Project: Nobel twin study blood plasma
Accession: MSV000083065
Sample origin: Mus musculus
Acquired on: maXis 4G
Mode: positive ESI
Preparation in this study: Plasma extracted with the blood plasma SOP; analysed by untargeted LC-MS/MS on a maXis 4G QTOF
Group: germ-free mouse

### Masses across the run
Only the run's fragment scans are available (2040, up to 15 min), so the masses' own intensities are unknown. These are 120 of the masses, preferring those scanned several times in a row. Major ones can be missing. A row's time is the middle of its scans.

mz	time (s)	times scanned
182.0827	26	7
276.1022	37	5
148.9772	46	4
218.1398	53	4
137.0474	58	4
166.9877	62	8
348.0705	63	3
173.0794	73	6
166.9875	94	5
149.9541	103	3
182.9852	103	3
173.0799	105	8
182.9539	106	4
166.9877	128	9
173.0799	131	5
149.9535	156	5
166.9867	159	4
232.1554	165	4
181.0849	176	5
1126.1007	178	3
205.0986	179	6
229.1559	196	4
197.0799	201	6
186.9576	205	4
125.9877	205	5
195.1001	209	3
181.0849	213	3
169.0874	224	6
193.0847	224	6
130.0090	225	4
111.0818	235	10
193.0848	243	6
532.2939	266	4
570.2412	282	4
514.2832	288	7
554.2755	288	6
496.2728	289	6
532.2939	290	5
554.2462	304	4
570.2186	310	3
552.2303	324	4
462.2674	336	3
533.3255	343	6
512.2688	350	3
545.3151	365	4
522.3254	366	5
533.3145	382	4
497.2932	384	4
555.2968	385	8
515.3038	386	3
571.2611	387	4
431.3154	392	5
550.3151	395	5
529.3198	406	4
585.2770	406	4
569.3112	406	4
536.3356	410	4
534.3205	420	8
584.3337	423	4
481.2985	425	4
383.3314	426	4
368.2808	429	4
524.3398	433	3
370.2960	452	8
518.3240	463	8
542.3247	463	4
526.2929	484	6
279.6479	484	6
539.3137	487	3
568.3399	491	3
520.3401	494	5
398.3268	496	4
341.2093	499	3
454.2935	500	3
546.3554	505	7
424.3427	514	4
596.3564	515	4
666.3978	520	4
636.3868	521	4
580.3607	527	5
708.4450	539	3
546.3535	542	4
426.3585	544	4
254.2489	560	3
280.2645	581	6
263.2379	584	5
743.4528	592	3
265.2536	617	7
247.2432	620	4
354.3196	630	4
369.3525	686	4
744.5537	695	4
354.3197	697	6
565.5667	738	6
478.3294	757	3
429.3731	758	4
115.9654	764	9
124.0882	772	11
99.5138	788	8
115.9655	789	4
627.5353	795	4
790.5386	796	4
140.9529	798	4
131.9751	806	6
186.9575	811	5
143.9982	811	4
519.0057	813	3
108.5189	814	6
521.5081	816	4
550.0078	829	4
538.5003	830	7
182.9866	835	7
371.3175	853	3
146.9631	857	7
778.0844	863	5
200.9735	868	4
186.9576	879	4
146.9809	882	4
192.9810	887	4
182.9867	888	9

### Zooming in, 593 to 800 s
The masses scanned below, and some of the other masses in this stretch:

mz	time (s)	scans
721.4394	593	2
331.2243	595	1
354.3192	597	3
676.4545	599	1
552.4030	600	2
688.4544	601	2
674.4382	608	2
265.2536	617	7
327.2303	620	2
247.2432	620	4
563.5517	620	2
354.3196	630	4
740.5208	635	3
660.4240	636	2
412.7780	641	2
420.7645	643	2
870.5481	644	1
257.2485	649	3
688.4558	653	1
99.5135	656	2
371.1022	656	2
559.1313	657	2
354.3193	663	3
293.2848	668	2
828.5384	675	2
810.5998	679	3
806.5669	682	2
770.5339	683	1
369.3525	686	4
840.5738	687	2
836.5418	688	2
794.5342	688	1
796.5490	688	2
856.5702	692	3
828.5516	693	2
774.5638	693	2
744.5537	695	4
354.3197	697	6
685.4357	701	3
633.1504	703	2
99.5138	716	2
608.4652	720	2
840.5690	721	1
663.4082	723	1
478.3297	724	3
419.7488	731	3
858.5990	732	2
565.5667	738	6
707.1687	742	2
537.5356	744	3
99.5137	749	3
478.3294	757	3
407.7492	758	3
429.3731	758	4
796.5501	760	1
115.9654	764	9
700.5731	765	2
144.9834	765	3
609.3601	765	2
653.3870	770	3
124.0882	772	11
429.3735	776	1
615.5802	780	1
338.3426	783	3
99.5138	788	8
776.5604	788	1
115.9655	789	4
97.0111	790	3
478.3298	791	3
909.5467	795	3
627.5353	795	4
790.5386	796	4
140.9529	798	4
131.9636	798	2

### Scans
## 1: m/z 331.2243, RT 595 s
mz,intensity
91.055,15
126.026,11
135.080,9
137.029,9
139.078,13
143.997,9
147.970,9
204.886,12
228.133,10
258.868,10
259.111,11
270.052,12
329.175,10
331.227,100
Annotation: Ion formula C19H32NaO3+; adduct and structure open. Another ion of the same compound would help confirm this.

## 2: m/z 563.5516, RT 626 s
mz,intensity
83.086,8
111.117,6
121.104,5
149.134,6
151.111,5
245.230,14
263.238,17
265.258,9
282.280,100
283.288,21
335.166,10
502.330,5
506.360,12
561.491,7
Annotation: Ion formula C36H71N2O2+; adduct and structure open.
Fragment ions:
- 83.086 = C6H11+
- 111.117 = C8H15+
- 149.134 = C11H17+
- 245.230 = C18H29+
- 263.238 = C18H31O+
- 282.280 = C18H36NO+

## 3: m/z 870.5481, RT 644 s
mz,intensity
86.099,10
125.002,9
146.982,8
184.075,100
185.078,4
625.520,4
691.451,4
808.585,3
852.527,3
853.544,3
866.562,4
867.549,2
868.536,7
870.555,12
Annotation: Best ion formula, uncertain: C46H81NO12P+.
Structure candidates, most likely first:
- CCCCCC(O)C=CC1C(=O)CC(O)C1CCCCCCC(=O)OC(COC(=O)CCCCCCCCc1oc(CCC)c(C)c1C)COP(=O)(O)OCC[N+](C)(C)C as [M+H]+, p=15%
- CCCCCC(O)C=CC1C(=O)CC(O)C1CCCCCCC(=O)OCC(COP(=O)(O)OCC[N+](C)(C)C)OC(=O)CCCCCCCCc1oc(CCC)c(C)c1C as [M+H]+, p=8%
- CCC=CCC(C=CC1C2CC(OO2)C1CC=CCCCC(=O)OC(COC(=O)CCCCCCCC=CCCCCCCCC)COP(=O)([O-])OCC[N+](C)(C)C)OO as [M+H]+, p=3%
- something else, p=74%
Fragment ions:
- 184.075 = C5H15NO4P+
- 870.555 = C46H81NO12P+ precursor

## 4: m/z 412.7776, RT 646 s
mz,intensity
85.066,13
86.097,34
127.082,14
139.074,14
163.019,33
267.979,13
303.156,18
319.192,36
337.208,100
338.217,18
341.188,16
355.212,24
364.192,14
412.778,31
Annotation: By mass alone: 86.097 C5H12N+, 85.066 C5H9O+.

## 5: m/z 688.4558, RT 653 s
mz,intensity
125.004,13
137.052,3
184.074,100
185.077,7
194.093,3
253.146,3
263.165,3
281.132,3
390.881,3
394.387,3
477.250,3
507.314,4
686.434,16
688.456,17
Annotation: Best ion formula, uncertain: C36H67NO9P+. Class: Glycerophospholipids.
Fragment ions:
- 184.074 = C5H15NO4P+
- 688.456 = C36H67NO9P+ precursor

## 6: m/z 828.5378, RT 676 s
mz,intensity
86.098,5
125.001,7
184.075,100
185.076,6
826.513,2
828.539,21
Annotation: Probably PC 36:5;O3, C44H78NO11P, as [M+H]+.
Fragment ions:
- 86.098 = C5H12N+
- 125.001 = C2H6O4P+
- 184.075 = C5H15NO4P+
- 828.539 = C44H79NO11P+ precursor

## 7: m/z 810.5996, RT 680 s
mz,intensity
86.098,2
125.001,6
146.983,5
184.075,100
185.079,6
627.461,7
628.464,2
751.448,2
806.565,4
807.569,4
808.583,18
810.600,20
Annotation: C46H85NO8P+; most likely C46H84NO8P as [M+H]+. No structure assigned. Class: Glycerophospholipids. This scan alone may not settle the call.
Fragment ions:
- 125.001 = C2H6O4P+
- 184.075 = C5H15NO4P+
- 810.600 = C46H85NO8P+ precursor

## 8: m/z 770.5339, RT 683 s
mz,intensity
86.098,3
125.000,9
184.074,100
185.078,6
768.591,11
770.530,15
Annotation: A weak lead: PC 34:4;O, C42H76NO9P, [M+H]+.
Fragment ions:
- 125.000 = C2H6O4P+
- 184.074 = C5H15NO4P+
- 770.530 = C42H77NO9P+ precursor

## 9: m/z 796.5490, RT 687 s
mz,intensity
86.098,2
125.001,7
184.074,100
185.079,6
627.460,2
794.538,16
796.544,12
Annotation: C44H79NO9P+; most likely C44H78NO9P as [M+H]+. No structure assigned. Class: Glycerophospholipids.
Fragment ions:
- 125.001 = C2H6O4P+
- 184.074 = C5H15NO4P+

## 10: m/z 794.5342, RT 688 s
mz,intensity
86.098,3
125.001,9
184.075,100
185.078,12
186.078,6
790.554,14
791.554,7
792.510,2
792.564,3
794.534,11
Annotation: Probably PC 36:6;O, C44H76NO9P, as [M+H]+.
Fragment ions:
- 125.001 = C2H6O4P+
- 184.075 = C5H15NO4P+
- 794.534 = C44H77NO9P+ precursor

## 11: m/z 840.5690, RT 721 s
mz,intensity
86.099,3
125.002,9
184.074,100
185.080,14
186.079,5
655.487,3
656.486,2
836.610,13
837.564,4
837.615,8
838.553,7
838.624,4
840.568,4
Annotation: Best ion formula, uncertain: C44H84NNaO10P+. Another ion of the same compound would help confirm this.

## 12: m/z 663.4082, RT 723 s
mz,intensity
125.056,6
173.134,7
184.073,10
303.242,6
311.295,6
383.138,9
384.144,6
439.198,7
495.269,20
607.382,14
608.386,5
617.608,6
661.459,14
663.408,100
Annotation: By mass alone: 173.134 C13H17+.

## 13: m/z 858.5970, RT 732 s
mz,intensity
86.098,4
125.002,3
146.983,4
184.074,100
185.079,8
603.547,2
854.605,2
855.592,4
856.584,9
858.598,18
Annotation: C50H85NO8P+; most likely C50H84NO8P as [M+H]+. No structure assigned. Class: Glycerophospholipids.
Fragment ions:
- 184.074 = C5H15NO4P+
- 858.598 = C50H85NO8P+ precursor

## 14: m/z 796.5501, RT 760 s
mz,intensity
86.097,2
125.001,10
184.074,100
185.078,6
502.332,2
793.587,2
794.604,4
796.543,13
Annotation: C44H79NO9P+; most likely C44H78NO9P as [M+H]+. No structure assigned. Class: Glycerophospholipids.
Fragment ions:
- 125.001 = C2H6O4P+
- 184.074 = C5H15NO4P+

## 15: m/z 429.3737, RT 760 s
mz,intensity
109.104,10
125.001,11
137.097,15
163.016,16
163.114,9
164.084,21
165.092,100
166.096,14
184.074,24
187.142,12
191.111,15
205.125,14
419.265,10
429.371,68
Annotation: Tentative formulas, best first: C29H49O2+ 0.37. By mass alone: 163.114 C11H15O+.

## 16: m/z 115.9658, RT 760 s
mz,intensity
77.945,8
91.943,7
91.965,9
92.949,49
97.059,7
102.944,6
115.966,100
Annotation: Likely inorganic or metal-containing ion.

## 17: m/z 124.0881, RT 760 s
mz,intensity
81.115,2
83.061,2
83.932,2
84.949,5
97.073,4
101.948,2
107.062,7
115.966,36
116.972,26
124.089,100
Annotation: Mass differences fit NH3 to 107.062. By mass alone: 83.061 C4H7N2+.

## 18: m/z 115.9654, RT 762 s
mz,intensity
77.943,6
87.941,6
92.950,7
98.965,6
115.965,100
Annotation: Likely inorganic or metal-containing ion.

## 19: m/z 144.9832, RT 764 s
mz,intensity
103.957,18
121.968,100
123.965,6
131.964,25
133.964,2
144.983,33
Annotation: Best ion formula, uncertain: C5H2N2NaS+. This scan alone may not settle the call. Much of the strong signal is not assigned to this ion.

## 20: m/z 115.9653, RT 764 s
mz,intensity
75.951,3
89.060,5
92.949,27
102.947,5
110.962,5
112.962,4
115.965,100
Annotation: Likely inorganic or metal-containing ion. This scan alone may not settle the call.

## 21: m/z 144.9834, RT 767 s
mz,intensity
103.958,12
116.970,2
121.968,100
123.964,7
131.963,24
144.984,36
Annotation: Best ion formula, uncertain: C5H2N2NaS+. This scan alone may not settle the call. Much of the strong signal is not assigned to this ion.

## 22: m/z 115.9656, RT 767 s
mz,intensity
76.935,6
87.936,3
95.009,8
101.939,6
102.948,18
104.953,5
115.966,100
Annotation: Likely inorganic or metal-containing ion.

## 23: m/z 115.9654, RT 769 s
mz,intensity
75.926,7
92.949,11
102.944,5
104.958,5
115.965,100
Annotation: Likely inorganic or metal-containing ion.

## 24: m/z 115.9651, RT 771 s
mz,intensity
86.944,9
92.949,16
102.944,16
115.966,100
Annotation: Likely inorganic or metal-containing ion. This scan alone may not settle the call.

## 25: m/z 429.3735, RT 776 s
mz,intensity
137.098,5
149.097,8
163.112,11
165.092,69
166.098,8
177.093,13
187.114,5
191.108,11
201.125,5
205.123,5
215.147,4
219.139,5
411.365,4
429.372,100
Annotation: Tentative formulas, best first: C29H49O2+ 0.92. Assuming C29H49O2+: fragment formulas: 411.365 C29H47O+, 219.139 C14H19O2+, 191.108 C12H15O2+, 187.114 C13H15O+, 177.093 C11H13O2+, 165.092 C10H13O2+, 163.112 C11H15O+, 149.097 C10H13O+, 137.098 C9H13O+.

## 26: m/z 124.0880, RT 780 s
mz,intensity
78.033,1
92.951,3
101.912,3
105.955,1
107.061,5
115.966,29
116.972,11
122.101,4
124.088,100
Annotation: Mass differences fit NH3 to 107.061. By mass alone: 107.061 C6H7N2+.

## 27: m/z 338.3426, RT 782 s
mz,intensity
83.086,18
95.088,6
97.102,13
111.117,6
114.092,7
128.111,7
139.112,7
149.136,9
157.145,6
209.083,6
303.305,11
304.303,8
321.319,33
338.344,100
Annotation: Probably FA 22:1 amide, C22H43NO, as [M+H]+.

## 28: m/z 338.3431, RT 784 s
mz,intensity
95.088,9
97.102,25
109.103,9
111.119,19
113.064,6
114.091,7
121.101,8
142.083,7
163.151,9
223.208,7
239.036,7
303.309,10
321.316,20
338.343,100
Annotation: A weak lead: FA 22:1 amide, C22H43NO, [M+H]+.

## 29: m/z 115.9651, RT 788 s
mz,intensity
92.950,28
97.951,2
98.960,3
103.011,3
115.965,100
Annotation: Likely inorganic or metal-containing ion.

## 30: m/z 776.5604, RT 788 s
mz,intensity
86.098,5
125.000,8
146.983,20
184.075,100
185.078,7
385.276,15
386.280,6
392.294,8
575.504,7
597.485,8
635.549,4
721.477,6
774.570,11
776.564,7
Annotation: Best ion formula, uncertain: C45H79NO7P+. Class: Glycerophospholipids.
Fragment ions:
- 125.000 = C2H6O4P+
- 184.075 = C5H15NO4P+
- 392.294 = C20H43NO4P+
- 776.564 = C45H79NO7P+ precursor

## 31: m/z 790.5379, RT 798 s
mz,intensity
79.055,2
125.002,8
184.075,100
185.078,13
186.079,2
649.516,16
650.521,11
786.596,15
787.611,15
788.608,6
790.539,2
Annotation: Ion formula C45H77NO8P+; adduct and structure open. Class: Glycerophospholipids.
Fragment ions:
- 184.075 = C5H15NO4P+
- 650.521 = C42H68NO4+
- 790.539 = C45H77NO8P+ precursor

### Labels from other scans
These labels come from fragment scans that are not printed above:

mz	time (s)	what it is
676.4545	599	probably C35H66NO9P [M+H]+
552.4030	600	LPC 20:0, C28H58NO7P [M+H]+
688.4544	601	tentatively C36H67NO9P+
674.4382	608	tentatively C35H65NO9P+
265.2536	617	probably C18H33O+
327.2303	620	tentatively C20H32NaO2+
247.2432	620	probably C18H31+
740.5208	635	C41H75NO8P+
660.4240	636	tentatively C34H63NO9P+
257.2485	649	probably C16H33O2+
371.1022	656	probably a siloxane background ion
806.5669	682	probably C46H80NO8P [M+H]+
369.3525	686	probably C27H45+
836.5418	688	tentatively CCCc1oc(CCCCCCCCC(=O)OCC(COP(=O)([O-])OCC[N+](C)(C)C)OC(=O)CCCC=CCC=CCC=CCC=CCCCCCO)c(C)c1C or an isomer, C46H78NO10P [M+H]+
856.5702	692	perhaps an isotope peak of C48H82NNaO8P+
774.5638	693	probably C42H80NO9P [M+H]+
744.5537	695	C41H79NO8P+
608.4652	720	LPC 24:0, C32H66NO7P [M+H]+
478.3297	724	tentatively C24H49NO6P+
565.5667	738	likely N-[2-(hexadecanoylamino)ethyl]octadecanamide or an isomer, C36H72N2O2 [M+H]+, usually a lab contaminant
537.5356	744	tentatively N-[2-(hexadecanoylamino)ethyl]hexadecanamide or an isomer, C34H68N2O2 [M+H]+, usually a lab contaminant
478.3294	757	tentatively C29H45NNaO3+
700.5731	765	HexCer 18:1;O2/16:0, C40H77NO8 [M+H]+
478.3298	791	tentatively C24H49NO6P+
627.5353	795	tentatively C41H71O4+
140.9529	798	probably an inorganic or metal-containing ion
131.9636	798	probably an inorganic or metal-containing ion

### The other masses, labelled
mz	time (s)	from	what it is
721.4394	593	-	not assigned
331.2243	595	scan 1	probably C19H32NaO3+
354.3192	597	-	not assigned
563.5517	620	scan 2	C36H71N2O2+
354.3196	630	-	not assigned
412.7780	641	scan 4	not assigned
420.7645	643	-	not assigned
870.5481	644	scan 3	tentatively C46H81NO12P+
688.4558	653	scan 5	tentatively C36H67NO9P+
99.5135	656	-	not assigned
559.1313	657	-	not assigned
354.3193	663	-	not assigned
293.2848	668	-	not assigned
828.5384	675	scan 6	likely PC 36:5;O3, C44H78NO11P [M+H]+
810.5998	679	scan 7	probably C46H84NO8P [M+H]+
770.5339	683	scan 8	tentatively PC 34:4;O, C42H76NO9P [M+H]+
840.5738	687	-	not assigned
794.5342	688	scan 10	likely PC 36:6;O, C44H76NO9P [M+H]+
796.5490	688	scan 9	probably C44H78NO9P [M+H]+
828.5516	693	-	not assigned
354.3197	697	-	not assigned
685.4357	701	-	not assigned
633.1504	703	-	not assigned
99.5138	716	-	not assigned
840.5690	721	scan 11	tentatively C44H84NNaO10P+
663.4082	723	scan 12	not assigned
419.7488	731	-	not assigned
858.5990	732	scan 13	probably C50H84NO8P [M+H]+
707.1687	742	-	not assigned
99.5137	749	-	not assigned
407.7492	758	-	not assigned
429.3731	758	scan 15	not assigned
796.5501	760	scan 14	probably C44H78NO9P [M+H]+
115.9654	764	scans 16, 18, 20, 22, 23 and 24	probably an inorganic or metal-containing ion
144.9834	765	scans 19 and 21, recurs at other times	tentatively C5H2N2NaS+ (the spectrum may be mixed) (perhaps background, or a peak's tail)
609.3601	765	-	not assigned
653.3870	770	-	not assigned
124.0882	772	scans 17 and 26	not assigned
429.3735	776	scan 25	not assigned
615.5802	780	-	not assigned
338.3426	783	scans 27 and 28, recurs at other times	likely FA 22:1 amide, C22H43NO [M+H]+, usually a lab contaminant (perhaps background, or a peak's tail)
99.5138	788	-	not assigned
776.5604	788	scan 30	tentatively C45H79NO7P+
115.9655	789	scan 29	probably an inorganic or metal-containing ion
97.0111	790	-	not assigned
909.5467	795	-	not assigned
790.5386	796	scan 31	C45H77NO8P+